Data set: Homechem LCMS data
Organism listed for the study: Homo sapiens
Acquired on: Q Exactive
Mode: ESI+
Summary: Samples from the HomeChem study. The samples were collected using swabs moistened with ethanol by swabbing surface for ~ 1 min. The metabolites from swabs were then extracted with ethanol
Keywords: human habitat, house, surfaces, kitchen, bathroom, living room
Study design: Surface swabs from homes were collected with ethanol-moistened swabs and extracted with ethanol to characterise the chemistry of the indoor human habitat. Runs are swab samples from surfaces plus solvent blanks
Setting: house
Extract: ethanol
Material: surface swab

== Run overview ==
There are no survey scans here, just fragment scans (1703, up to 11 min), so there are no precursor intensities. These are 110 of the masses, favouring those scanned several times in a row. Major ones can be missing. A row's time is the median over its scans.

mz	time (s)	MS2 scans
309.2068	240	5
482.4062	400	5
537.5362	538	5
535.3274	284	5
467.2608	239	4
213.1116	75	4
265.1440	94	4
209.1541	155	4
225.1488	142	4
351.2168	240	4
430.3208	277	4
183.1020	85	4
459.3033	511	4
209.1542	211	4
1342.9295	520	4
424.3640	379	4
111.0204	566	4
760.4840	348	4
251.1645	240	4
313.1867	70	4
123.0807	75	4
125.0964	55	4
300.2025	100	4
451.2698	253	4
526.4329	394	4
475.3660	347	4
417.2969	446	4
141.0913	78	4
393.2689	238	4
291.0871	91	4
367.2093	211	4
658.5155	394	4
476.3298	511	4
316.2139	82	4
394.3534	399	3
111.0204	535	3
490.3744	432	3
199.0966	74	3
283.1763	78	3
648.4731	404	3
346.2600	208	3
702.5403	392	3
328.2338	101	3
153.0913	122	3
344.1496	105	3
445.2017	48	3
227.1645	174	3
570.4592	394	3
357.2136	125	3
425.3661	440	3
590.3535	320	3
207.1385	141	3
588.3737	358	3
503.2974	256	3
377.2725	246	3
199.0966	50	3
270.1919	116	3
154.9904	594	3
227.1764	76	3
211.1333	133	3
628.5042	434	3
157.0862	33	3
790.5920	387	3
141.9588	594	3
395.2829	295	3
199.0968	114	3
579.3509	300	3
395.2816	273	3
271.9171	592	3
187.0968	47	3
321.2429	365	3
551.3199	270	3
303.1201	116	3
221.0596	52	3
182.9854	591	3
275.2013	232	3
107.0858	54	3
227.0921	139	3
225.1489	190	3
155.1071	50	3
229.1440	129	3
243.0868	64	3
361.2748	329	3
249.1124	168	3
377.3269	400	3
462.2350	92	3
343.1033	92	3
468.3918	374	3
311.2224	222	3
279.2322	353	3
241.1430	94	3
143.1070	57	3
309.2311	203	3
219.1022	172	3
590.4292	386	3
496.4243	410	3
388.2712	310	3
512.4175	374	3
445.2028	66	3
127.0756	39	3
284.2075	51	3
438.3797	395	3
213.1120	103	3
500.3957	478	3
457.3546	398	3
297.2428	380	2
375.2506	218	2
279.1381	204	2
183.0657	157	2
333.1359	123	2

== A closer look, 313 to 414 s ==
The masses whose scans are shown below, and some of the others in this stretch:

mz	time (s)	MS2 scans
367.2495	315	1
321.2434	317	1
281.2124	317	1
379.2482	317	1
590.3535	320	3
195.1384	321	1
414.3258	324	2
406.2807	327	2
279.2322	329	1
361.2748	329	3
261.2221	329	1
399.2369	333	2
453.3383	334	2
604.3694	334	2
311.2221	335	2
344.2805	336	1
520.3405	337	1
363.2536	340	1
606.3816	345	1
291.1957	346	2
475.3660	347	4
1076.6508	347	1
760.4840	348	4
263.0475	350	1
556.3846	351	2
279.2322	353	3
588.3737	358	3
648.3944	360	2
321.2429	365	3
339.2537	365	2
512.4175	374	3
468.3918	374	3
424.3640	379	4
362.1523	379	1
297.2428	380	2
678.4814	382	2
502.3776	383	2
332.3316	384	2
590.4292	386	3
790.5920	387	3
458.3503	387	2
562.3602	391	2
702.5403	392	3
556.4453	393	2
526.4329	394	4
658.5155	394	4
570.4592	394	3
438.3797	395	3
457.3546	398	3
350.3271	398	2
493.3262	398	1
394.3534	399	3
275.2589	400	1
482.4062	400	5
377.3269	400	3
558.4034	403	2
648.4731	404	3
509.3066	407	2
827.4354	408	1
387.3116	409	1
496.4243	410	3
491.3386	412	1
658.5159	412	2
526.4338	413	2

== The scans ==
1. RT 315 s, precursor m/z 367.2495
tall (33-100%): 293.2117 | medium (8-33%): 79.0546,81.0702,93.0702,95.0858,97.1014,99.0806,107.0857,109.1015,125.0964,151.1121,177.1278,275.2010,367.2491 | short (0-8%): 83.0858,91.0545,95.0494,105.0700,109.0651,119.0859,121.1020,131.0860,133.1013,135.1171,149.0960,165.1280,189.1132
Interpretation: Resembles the [M+H-H2O]+ spectrum of FA 18:2;O3 (m/z 311.2217); the precursor differs by +C3H4O. 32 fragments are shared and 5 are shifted. That gives C21H35O5+. The link is tentative.
Fragment ions:
- 79.0546: C6H7+
- 81.0702: C6H9+
- 83.0858: C6H11+
- 91.0545: C7H7+
- 93.0702: C7H9+
- 95.0494: C6H7O+
- 95.0858: C7H11+
- 97.1014: C7H13+
- 105.0700: C8H9+
- 107.0857: C8H11+
- 109.0651: C7H9O+
- 109.1015: C8H13+
- 119.0859: C9H11+
- 121.1020: C9H13+
- 125.0964: C8H13O+
- 131.0860: C10H11+
- 133.1013: C10H13+
- 135.1171: C10H15+
- 149.0960: C10H13O+
- 151.1121: C10H15O+
- 165.1280: C11H17O+
- 177.1278: C12H17O+ loss of C9H18O4
- 275.2010: C18H27O2+ loss of C3H8O3
- 293.2117: C18H29O3+ loss of C3H6O2
- 367.2491: C21H35O5+ (precursor)

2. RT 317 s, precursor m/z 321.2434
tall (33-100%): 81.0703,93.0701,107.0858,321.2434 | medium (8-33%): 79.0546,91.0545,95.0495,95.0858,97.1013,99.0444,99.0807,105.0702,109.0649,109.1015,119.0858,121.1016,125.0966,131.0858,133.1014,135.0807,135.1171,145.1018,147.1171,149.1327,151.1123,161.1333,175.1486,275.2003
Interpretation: Composition C20H33O3+; not identified further. (p = 1.00).
Fragment ions:
- 79.0546: C6H7+
- 81.0703: C6H9+
- 91.0545: C7H7+
- 93.0701: C7H9+
- 95.0495: C6H7O+
- 95.0858: C7H11+
- 97.1013: C7H13+
- 99.0444: C5H7O2+
- 99.0807: C6H11O+
- 105.0702: C8H9+
- 107.0858: C8H11+
- 109.0649: C7H9O+
- 109.1015: C8H13+
- 119.0858: C9H11+
- 121.1016: C9H13+
- 125.0966: C8H13O+ loss of C12H20O2
- 131.0858: C10H11+ loss of C10H22O3
- 133.1014: C10H13+ loss of C10H20O3
- 135.0807: C9H11O+ loss of C11H22O2
- 135.1171: C10H15+ loss of C10H18O3
- 145.1018: C11H13+ loss of C9H20O3
- 147.1171: C11H15+ loss of C9H18O3
- 149.1327: C11H17+ loss of C9H16O3
- 151.1123: C10H15O+ loss of C10H18O2
- 161.1333: C12H17+ loss of C8H16O3
- 175.1486: C13H19+ loss of C7H14O3
- 275.2003: C18H27O2+ loss of C2H6O
- 321.2434: C20H33O3+ (precursor)

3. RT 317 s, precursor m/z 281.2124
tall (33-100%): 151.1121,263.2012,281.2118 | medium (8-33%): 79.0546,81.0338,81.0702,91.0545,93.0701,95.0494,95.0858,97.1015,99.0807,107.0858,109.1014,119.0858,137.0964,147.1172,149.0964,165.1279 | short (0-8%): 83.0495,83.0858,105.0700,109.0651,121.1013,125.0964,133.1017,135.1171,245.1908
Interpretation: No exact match. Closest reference: 8-[3-oxo-2-[(E)-pent-2-enyl]cyclopenten-1-yl]octanoic acid, CCC=CCC1=C(CCCCCCCC(=O)O)CCC1=O ([M+H]+ 293.2111), shifted by -12.0000 (-C). 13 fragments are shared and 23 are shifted. Ion C17H29O3+, neutral C17H28O3. The link is tentative.
Fragment ions:
- 79.0546: C6H7+
- 81.0702: C6H9+
- 83.0495: C5H7O+ loss of C12H22O2
- 83.0858: C6H11+ loss of C11H18O3
- 91.0545: C7H7+ loss of C10H22O3
- 93.0701: C7H9+ loss of C10H20O3
- 95.0494: C6H7O+ loss of C11H22O2
- 95.0858: C7H11+ loss of C10H18O3
- 97.1015: C7H13+ loss of C10H16O3
- 105.0700: C8H9+ loss of C9H20O3
- 107.0858: C8H11+ loss of C9H18O3
- 109.0651: C7H9O+ loss of C10H20O2
- 109.1014: C8H13+ loss of C9H16O3
- 119.0858: C9H11+ loss of C8H18O3
- 121.1013: C9H13+ loss of C8H16O3
- 125.0964: C8H13O+ loss of C9H16O2
- 133.1017: C10H13+ loss of C7H16O3
- 135.1171: C10H15+ loss of C7H14O3
- 137.0964: C9H13O+ loss of C8H16O2
- 147.1172: C11H15+ loss of C6H14O3
- 149.0964: C10H13O+ loss of C7H16O2
- 151.1121: C10H15O+ loss of C7H14O2
- 165.1279: C11H17O+ loss of C6H12O2
- 245.1908: C17H25O+ loss of 2 H2O
- 263.2012: C17H27O2+ loss of H2O
- 281.2118: C17H29O3+ (precursor)

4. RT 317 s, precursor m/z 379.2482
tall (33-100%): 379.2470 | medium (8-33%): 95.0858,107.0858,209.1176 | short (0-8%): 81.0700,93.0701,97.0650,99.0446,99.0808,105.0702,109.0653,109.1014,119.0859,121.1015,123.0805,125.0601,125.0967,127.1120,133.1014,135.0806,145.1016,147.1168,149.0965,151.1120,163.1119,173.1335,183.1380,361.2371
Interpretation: Composition C22H35O5+; not identified further. (p = 0.98).
Fragment ions:
- 81.0700: C6H9+
- 93.0701: C7H9+
- 95.0858: C7H11+
- 97.0650: C6H9O+
- 99.0446: C5H7O2+
- 99.0808: C6H11O+
- 105.0702: C8H9+
- 107.0858: C8H11+
- 109.0653: C7H9O+
- 109.1014: C8H13+
- 119.0859: C9H11+
- 121.1015: C9H13+
- 123.0805: C8H11O+
- 125.0601: C7H9O2+
- 125.0967: C8H13O+
- 127.1120: C8H15O+
- 133.1014: C10H13+
- 135.0806: C9H11O+
- 145.1016: C11H13+
- 147.1168: C11H15+
- 149.0965: C10H13O+
- 151.1120: C10H15O+
- 163.1119: C11H15O+
- 173.1335: C13H17+
- 183.1380: C11H19O2+ loss of C11H16O3
- 209.1176: C12H17O3+ loss of C10H18O2
- 361.2371: C22H33O4+ loss of H2O
- 379.2470: C22H35O5+ (precursor)

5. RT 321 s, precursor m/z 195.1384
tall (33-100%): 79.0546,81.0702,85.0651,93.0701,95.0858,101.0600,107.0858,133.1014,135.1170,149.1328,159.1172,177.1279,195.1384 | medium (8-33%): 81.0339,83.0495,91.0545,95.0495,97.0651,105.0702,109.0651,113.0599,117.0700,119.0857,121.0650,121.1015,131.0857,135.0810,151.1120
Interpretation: Composition C12H19O2+; not identified further. (p = 1.00).
Fragment ions:
- 79.0546: C6H7+ loss of C6H12O2
- 81.0339: C5H5O+ loss of C7H14O
- 81.0702: C6H9+ loss of C6H10O2
- 83.0495: C5H7O+ loss of C7H12O
- 85.0651: C5H9O+ loss of C7H10O
- 91.0545: C7H7+ loss of C5H12O2
- 93.0701: C7H9+ loss of C5H10O2
- 95.0495: C6H7O+ loss of C6H12O
- 95.0858: C7H11+ loss of C5H8O2
- 97.0651: C6H9O+ loss of C6H10O
- 101.0600: C5H9O2+ loss of C7H10
- 105.0702: C8H9+ loss of C4H10O2
- 107.0858: C8H11+ loss of C4H8O2
- 109.0651: C7H9O+ loss of C5H10O
- 113.0599: C6H9O2+ loss of C6H10
- 117.0700: C9H9+
- 119.0857: C9H11+ loss of C3H8O2
- 121.0650: C8H9O+ loss of C4H10O
- 121.1015: C9H13+ loss of C3H6O2
- 131.0857: C10H11+
- 133.1014: C10H13+ loss of C2H6O2
- 135.0810: C9H11O+ loss of C3H8O
- 135.1170: C10H15+ loss of C2H4O2
- 149.1328: C11H17+ loss of CH2O2
- 151.1120: C10H15O+ loss of C2H4O
- 159.1172: C12H15+ loss of 2 H2O
- 177.1279: C12H17O+ loss of H2O
- 195.1384: C12H19O2+ (precursor)

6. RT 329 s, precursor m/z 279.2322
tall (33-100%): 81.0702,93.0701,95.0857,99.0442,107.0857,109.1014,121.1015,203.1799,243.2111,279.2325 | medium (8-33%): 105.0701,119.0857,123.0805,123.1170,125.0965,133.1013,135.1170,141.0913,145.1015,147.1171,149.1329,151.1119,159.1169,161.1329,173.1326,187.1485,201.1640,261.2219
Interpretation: Likely the lipid FA 18:3 (C18H30O2, [M+H]+). (p = 0.79).
Fragment ions:
- 81.0702: C6H9+ loss of C12H22O2
- 93.0701: C7H9+ loss of C11H22O2
- 95.0857: C7H11+ loss of C11H20O2
- 99.0442: C5H7O2+ loss of C13H24
- 105.0701: C8H9+ loss of C10H22O2
- 107.0857: C8H11+ loss of C10H20O2
- 109.1014: C8H13+ loss of C10H18O2
- 119.0857: C9H11+ loss of C9H20O2
- 121.1015: C9H13+ loss of C9H18O2
- 123.0805: C8H11O+ loss of C10H20O
- 123.1170: C9H15+ loss of C9H16O2
- 125.0965: C8H13O+ loss of C10H18O
- 133.1013: C10H13+ loss of C8H18O2
- 135.1170: C10H15+ loss of C8H16O2
- 141.0913: C8H13O2+ loss of C10H18
- 145.1015: C11H13+
- 147.1171: C11H15+ loss of C7H16O2
- 149.1329: C11H17+ loss of C7H14O2
- 151.1119: C10H15O+ loss of C8H16O
- 161.1329: C12H17+ loss of C6H14O2
- 201.1640: C15H21+
- 203.1799: C15H23+ loss of C3H8O2
- 243.2111: C18H27+ loss of 2 H2O
- 261.2219: C18H29O+ loss of H2O
- 279.2325: C18H31O2+ (precursor)

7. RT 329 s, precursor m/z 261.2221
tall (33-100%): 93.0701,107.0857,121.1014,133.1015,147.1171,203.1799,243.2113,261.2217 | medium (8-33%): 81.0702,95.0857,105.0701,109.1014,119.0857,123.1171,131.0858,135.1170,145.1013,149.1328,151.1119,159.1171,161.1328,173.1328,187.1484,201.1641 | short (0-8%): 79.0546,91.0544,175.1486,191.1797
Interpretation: Appears at about the same time as scan 6, and the two masses fit one molecule, C18H30O2, as [M+H]+ there and [M+H-H2O]+ here. That would make the ion C18H29O+.
Fragment ions:
- 79.0546: C6H7+ loss of C12H22O
- 81.0702: C6H9+ loss of C12H20O
- 91.0544: C7H7+ loss of C11H22O
- 93.0701: C7H9+ loss of C11H20O
- 95.0857: C7H11+ loss of C11H18O
- 105.0701: C8H9+ loss of C10H20O
- 107.0857: C8H11+ loss of C10H18O
- 109.1014: C8H13+ loss of C10H16O
- 119.0857: C9H11+ loss of C9H18O
- 121.1014: C9H13+ loss of C9H16O
- 123.1171: C9H15+ loss of C9H14O
- 131.0858: C10H11+ loss of C8H18O
- 133.1015: C10H13+ loss of C8H16O
- 135.1170: C10H15+ loss of C8H14O
- 145.1013: C11H13+ loss of C7H16O
- 147.1171: C11H15+ loss of C7H14O
- 149.1328: C11H17+ loss of C7H12O
- 151.1119: C10H15O+ loss of C8H14
- 159.1171: C12H15+ loss of C6H14O
- 161.1328: C12H17+ loss of C6H12O
- 173.1328: C13H17+ loss of C5H12O
- 175.1486: C13H19+ loss of C5H10O
- 187.1484: C14H19+ loss of C4H10O
- 191.1797: C14H23+ loss of C4H6O
- 201.1641: C15H21+ loss of C3H8O
- 203.1799: C15H23+ loss of C3H6O
- 243.2113: C18H27+ loss of H2O
- 261.2217: C18H29O+ (precursor)

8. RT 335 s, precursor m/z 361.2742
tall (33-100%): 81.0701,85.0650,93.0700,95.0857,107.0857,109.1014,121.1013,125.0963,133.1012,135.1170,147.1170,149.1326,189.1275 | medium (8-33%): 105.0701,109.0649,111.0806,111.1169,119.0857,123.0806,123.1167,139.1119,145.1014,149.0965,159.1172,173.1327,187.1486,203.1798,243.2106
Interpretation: Composition C23H37O3+; not identified further. (p = 0.99).
Fragment ions:
- 81.0701: C6H9+
- 85.0650: C5H9O+
- 93.0700: C7H9+
- 95.0857: C7H11+
- 105.0701: C8H9+
- 107.0857: C8H11+
- 109.0649: C7H9O+
- 109.1014: C8H13+
- 111.0806: C7H11O+
- 111.1169: C8H15+
- 119.0857: C9H11+
- 121.1013: C9H13+
- 123.0806: C8H11O+
- 123.1167: C9H15+
- 125.0963: C8H13O+
- 133.1012: C10H13+
- 135.1170: C10H15+
- 139.1119: C9H15O+
- 145.1014: C11H13+
- 147.1170: C11H15+
- 149.0965: C10H13O+
- 149.1326: C11H17+
- 159.1172: C12H15+
- 173.1327: C13H17+ loss of C10H20O3
- 187.1486: C14H19+ loss of C9H18O3
- 189.1275: C13H17O+ loss of C10H20O2
- 203.1798: C15H23+ loss of C8H14O3
- 243.2106: C18H27+ loss of C5H10O3

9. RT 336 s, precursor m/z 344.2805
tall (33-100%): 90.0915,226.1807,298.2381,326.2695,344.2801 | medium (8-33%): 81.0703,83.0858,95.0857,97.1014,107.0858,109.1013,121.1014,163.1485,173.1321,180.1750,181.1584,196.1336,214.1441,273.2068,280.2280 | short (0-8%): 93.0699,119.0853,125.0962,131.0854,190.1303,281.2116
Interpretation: Composition C19H38NO4+; not identified further. (p = 0.99).
Fragment ions:
- 81.0703: C6H9+
- 83.0858: C6H11+
- 90.0915: C4H12NO+
- 93.0699: C7H9+
- 95.0857: C7H11+
- 97.1014: C7H13+
- 107.0858: C8H11+
- 109.1013: C8H13+
- 119.0853: C9H11+
- 121.1014: C9H13+
- 125.0962: C8H13O+
- 131.0854: C10H11+
- 163.1485: C12H19+
- 173.1321: C13H17+
- 180.1750: C12H22N+ loss of C7H16O4
- 181.1584: C12H21O+ loss of C7H17NO3
- 214.1441: C11H20NO3+ loss of C8H18O
- 226.1807: C13H24NO2+ loss of C6H14O2
- 273.2068: C15H29O4+ loss of C4H9N
- 280.2280: C17H30NO2+
- 281.2116: C17H29O3+
- 298.2381: C17H32NO3+ loss of C2H6O
- 326.2695: C19H36NO3+ loss of H2O
- 344.2801: C19H38NO4+ (precursor)

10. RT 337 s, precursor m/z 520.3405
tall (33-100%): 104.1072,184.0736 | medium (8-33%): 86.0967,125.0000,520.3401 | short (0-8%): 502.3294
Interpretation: Fragments are those of a lysophosphatidylcholine. Mass fits LPC 18:2, C26H50NO7P, as [M+H]+.
Fragment ions:
- 86.0967: C5H12N+
- 104.1072: C5H14NO+
- 125.0000: C2H6O4P+
- 184.0736: C5H15NO4P+
- 502.3294: C26H49NO6P+ loss of H2O
- 520.3401: C26H51NO7P+ (precursor)

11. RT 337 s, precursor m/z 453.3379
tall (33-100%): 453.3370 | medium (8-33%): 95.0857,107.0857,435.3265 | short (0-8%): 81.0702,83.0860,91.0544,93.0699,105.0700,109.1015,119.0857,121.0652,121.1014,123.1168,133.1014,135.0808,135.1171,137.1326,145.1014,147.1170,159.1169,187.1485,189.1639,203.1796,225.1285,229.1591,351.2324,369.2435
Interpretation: Composition C30H45O3+; not identified further. (p = 1.00).
Fragment ions:
- 81.0702: C6H9+
- 83.0860: C6H11+
- 91.0544: C7H7+
- 93.0699: C7H9+
- 95.0857: C7H11+
- 105.0700: C8H9+
- 107.0857: C8H11+
- 109.1015: C8H13+
- 119.0857: C9H11+
- 121.0652: C8H9O+
- 121.1014: C9H13+
- 123.1168: C9H15+
- 133.1014: C10H13+
- 135.0808: C9H11O+
- 135.1171: C10H15+
- 137.1326: C10H17+
- 145.1014: C11H13+
- 147.1170: C11H15+
- 159.1169: C12H15+
- 187.1485: C14H19+
- 189.1639: C14H21+
- 203.1796: C15H23+
- 225.1285: C16H17O+
- 229.1591: C16H21O+
- 351.2324: C24H31O2+ loss of C6H14O
- 369.2435: C24H33O3+ loss of C6H12
- 435.3265: C30H43O2+ loss of H2O
- 453.3370: C30H45O3+ (precursor)

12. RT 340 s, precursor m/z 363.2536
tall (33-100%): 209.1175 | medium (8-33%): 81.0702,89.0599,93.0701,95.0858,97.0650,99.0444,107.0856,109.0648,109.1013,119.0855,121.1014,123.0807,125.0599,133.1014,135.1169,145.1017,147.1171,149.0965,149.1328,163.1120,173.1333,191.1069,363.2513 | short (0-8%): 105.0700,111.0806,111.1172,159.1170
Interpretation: Composition C22H35O4+; not identified further. (p = 0.99).
Fragment ions:
- 81.0702: C6H9+
- 93.0701: C7H9+
- 95.0858: C7H11+
- 97.0650: C6H9O+
- 99.0444: C5H7O2+
- 105.0700: C8H9+
- 107.0856: C8H11+
- 109.0648: C7H9O+
- 109.1013: C8H13+
- 111.0806: C7H11O+
- 111.1172: C8H15+
- 119.0855: C9H11+
- 121.1014: C9H13+
- 123.0807: C8H11O+
- 125.0599: C7H9O2+
- 133.1014: C10H13+
- 135.1169: C10H15+
- 145.1017: C11H13+
- 147.1171: C11H15+
- 149.0965: C10H13O+
- 149.1328: C11H17+
- 159.1170: C12H15+
- 163.1120: C11H15O+
- 173.1333: C13H17+ loss of C9H18O4
- 191.1069: C12H15O2+ loss of C10H20O2
- 209.1175: C12H17O3+ loss of C10H18O
- 363.2513: C22H35O4+ (precursor)

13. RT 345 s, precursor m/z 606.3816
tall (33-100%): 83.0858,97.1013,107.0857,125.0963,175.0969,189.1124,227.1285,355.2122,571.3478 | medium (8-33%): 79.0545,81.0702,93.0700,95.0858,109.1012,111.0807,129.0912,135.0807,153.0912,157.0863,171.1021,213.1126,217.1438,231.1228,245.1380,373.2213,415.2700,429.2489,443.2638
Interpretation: Fragments with one fitting formula: 171.1021 C9H15O3+, 157.0863 C8H13O3+, 135.0807 C9H11O+, 129.0912 C7H13O2+, 125.0963 C8H13O+, 111.0807 C7H11O+, 109.1012 C8H13+, 107.0857 C8H11+, 97.1013 C7H13+, 95.0858 C7H11+, 93.0700 C7H9+, 83.0858 C6H11+, 81.0702 C6H9+, 79.0545 C6H7+. No confident formula. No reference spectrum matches.

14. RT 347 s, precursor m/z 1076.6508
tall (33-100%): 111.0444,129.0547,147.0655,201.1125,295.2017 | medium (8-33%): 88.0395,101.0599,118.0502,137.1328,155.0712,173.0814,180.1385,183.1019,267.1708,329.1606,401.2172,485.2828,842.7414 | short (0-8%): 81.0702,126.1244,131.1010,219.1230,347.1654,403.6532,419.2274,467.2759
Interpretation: Fragments with one fitting formula: 155.0712 C8H11O3+, 137.1328 C10H17+, 129.0547 C6H9O3+, 118.0502 C4H8NO3+, 111.0444 C6H7O2+, 101.0599 C5H9O2+, 88.0395 C3H6NO2+, 81.0702 C6H9+. No confident formula. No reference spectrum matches.

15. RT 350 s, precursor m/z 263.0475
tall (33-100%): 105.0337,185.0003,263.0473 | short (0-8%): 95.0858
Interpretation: Neutral losses: C6H6 to 185.0003. Candidate ion formulas, none certain: C13H12O4P+ 0.66; C14H12ClO3+ 0.09. Top candidate: [M+H]+ of C13H11O4P. Under C13H12O4P+: peaks explained: 185.0003 C7H6O4P+, 105.0337 C7H5O+. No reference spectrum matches.

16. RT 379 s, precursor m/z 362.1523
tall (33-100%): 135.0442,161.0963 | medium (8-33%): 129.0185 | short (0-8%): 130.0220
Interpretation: Candidate ion formulas, none certain: C19H25NO4P+ 0.74. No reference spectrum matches.

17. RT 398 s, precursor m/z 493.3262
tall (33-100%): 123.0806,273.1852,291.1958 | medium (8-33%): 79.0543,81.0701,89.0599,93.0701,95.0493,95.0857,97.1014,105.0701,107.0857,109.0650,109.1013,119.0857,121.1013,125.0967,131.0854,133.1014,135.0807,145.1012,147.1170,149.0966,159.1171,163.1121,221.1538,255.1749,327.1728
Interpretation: Fragments with one fitting formula: 163.1121 C11H15O+, 159.1171 C12H15+, 149.0966 C10H13O+, 147.1170 C11H15+, 145.1012 C11H13+, 135.0807 C9H11O+, 133.1014 C10H13+, 131.0854 C10H11+, 125.0967 C8H13O+, 123.0806 C8H11O+, 121.1013 C9H13+, 119.0857 C9H11+, 109.1013 C8H13+, 109.0650 C7H9O+, 107.0857 C8H11+, 105.0701 C8H9+, 97.1014 C7H13+, 95.0857 C7H11+, 95.0493 C6H7O+, 93.0701 C7H9+, 89.0599 C4H9O2+, 81.0701 C6H9+, 79.0543 C6H7+. Candidate ion formulas, none certain: C27H45N2O6+ 0.08. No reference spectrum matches.

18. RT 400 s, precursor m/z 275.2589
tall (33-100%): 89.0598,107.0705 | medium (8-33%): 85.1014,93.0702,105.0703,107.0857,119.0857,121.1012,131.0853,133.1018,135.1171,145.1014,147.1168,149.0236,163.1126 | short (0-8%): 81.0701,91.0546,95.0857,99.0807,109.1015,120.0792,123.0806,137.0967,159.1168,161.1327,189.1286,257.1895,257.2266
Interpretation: [M+H]+ of C16H34O3; a weak lead is 2-(2-dodecoxyethoxy)ethanol, CCCCCCCCCCCCOCCOCCO or something close to it. (p = 0.50).
Structure candidates for C16H34O3 [M+H]+, most likely first:
- 2-(2-dodecoxyethoxy)ethanol, CCCCCCCCCCCCOCCOCCO (0.37)
- none of these (0.63)
Fragment ions:
- 81.0701: C6H9+
- 85.1014: C6H13+ loss of C10H22O3
- 93.0702: C7H9+
- 95.0857: C7H11+
- 99.0807: C6H11O+
- 107.0705: C4H11O3+ loss of C12H24
- 107.0857: C8H11+
- 109.1015: C8H13+
- 121.1012: C9H13+
- 135.1171: C10H15+

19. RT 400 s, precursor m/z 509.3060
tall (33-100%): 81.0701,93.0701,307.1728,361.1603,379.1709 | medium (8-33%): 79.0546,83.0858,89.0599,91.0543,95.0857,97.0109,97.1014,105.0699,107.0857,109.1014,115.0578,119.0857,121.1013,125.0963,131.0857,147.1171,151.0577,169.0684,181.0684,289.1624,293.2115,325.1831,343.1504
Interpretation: Candidate ion formulas, none certain: C27H45N2O5S+ 0.72. Under C27H45N2O5S+: fragments: 379.1709 C19H27N2O4S+, 325.1831 C18H29O3S+, 307.1728 C18H27O2S+, 293.2115 C18H29O3+, 289.1624 C18H25OS+, 181.0684 C10H13OS+, 169.0684 C9H13OS+, 151.0577 C9H11S+, 147.1171 C11H15+, 131.0857 C10H11+, 125.0963 C8H13O+, 121.1013 C9H13+, 119.0857 C9H11+, 115.0578 C6H11S+, 109.1014 C8H13+, 107.0857 C8H11+, 105.0699 C8H9+, 97.1014 C7H13+, 97.0109 C5H5S+, 95.0857 C7H11+, 93.0701 C7H9+, 91.0543 C7H7+, 83.0858 C6H11+, 81.0701 C6H9+, 79.0546 C6H7+. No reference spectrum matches.

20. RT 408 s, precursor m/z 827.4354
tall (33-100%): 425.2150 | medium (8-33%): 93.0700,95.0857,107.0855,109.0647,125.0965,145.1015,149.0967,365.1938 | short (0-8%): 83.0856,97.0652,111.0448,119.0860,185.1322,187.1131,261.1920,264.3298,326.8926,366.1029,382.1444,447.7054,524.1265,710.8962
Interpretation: Fragments with one fitting formula: 149.0967 C10H13O+, 145.1015 C11H13+, 125.0965 C8H13O+, 119.0860 C9H11+, 111.0448 C6H7O2+, 107.0855 C8H11+, 97.0652 C6H9O+, 95.0857 C7H11+, 93.0700 C7H9+, 83.0856 C6H11+. No confident formula. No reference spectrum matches.

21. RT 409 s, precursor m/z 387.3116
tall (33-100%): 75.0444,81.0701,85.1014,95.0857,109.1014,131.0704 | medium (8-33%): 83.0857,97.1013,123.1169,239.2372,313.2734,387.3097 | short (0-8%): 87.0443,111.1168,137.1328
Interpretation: C22H43O5+; most likely C22H42O5 as [M+H]+. No structure assigned. (p = 0.73).
Structure candidates for C22H44O6 [M+H-H2O]+, most likely first:
- [3-(2,3-dihydroxypropoxy)-2-hydroxypropyl] hexadecanoate, CCCCCCCCCCCCCCCC(=O)OCC(O)COCC(O)CO (0.05)
- none of these (0.95)
Fragment ions:
- 75.0444: C3H7O2+
- 81.0701: C6H9+
- 83.0857: C6H11+
- 85.1014: C6H13+
- 87.0443: C4H7O2+
- 95.0857: C7H11+
- 97.1013: C7H13+
- 109.1014: C8H13+
- 111.1168: C8H15+
- 123.1169: C9H15+
- 131.0704: C6H11O3+
- 137.1328: C10H17+
- 239.2372: C16H31O+ loss of C6H12O4
- 313.2734: C19H37O3+ loss of C3H6O2
- 387.3097: C22H43O5+ (precursor)

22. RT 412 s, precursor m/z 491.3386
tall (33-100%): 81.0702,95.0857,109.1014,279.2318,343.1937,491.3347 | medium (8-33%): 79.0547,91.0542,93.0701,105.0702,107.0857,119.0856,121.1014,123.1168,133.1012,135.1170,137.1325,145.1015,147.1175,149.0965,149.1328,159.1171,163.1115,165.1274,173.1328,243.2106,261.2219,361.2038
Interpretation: Candidate ion formulas, none certain: C29H47O6+ 0.82. Under C29H47O6+: fragment formulas: 279.2318 C18H31O2+, 261.2219 C18H29O+, 243.2106 C18H27+, 173.1328 C13H17+, 165.1274 C11H17O+, 163.1115 C11H15O+, 159.1171 C12H15+, 149.1328 C11H17+, 149.0965 C10H13O+, 147.1175 C11H15+, 145.1015 C11H13+, 137.1325 C10H17+, 135.1170 C10H15+, 133.1012 C10H13+, 123.1168 C9H15+, 121.1014 C9H13+, 119.0856 C9H11+, 109.1014 C8H13+, 107.0857 C8H11+, 105.0702 C8H9+, 95.0857 C7H11+, 93.0701 C7H9+, 91.0542 C7H7+, 81.0702 C6H9+, 79.0547 C6H7+. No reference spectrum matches.

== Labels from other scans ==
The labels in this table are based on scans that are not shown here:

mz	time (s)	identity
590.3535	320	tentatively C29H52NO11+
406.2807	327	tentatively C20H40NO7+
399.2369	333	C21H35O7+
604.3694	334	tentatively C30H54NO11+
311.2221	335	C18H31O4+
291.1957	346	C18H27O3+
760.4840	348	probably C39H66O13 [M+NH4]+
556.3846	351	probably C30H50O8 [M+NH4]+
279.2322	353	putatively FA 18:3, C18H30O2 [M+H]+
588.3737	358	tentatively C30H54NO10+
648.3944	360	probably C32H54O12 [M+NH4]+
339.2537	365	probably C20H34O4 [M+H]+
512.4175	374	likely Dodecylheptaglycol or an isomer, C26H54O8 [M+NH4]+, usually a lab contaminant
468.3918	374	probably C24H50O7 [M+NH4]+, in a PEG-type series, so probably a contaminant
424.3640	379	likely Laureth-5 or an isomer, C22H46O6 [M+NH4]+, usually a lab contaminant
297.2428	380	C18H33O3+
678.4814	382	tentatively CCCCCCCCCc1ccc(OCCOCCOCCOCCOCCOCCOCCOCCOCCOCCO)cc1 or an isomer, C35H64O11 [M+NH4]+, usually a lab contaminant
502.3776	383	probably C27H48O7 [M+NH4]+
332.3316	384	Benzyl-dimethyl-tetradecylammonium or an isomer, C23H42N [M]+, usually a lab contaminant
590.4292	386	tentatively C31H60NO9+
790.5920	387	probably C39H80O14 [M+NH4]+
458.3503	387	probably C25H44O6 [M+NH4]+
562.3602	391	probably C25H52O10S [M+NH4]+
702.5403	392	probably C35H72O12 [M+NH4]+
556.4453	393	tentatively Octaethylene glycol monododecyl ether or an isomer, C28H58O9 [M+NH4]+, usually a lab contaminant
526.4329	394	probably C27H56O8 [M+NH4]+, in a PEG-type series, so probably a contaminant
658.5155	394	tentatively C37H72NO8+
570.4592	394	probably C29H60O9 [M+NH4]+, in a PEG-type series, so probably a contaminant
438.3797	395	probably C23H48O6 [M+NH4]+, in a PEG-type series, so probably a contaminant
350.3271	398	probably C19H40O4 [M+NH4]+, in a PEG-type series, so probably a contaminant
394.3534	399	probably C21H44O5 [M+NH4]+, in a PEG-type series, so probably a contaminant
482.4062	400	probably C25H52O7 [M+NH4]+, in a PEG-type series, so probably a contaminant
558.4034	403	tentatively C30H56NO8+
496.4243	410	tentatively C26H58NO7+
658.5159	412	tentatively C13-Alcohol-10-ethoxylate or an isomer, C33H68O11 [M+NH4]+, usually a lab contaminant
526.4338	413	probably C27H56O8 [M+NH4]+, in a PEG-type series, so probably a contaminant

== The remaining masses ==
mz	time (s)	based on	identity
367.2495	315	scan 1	C21H35O5+
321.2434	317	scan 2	C20H33O3+
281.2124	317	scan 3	probably C17H28O3 [M+H]+
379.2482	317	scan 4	C22H35O5+
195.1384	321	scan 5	C12H19O2+
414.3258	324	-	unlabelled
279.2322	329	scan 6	likely FA 18:3, C18H30O2 [M+H]+
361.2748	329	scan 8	C23H37O3+
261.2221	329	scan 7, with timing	probably [M+H-H2O]+ of the molecule that gives 279.2322 (likely FA 18:3)
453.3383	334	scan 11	C30H45O3+
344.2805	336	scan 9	C19H38NO4+
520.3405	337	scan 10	LPC 18:2, C26H50NO7P [M+H]+
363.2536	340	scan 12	C22H35O4+
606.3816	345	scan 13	unlabelled
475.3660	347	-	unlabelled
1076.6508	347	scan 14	unlabelled
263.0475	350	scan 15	unlabelled
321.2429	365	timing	probably [M+H-H2O]+ of the molecule that gives 339.2537 (C20H34O4)
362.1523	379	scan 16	unlabelled
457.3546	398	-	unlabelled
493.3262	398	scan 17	unlabelled
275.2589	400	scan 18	tentatively 2-(2-dodecoxyethoxy)ethanol or an isomer, C16H34O3 [M+H]+, usually a lab contaminant
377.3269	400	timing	probably [M+H]+ of the molecule that gives 394.3534 (C21H44O5), in a PEG-type series, so probably a contaminant
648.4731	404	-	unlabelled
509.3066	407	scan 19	unlabelled
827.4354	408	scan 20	unlabelled
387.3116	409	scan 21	probably C22H42O5 [M+H]+
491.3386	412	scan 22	unlabelled

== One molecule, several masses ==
- At 329 s, 2 masses probably come from one molecule, likely FA 18:3 (C18H30O2): 279.2322 [M+H]+ and 261.2221 [M+H-H2O]+.
- At 365 s, 2 masses probably come from one molecule, C20H34O4: 339.2537 [M+H]+ and 321.2429 [M+H-H2O]+.
- At 399 s, 2 masses probably come from one molecule, C21H44O5, in a PEG-type series, so probably a contaminant: 394.3534 [M+NH4]+ and 377.3269 [M+H]+.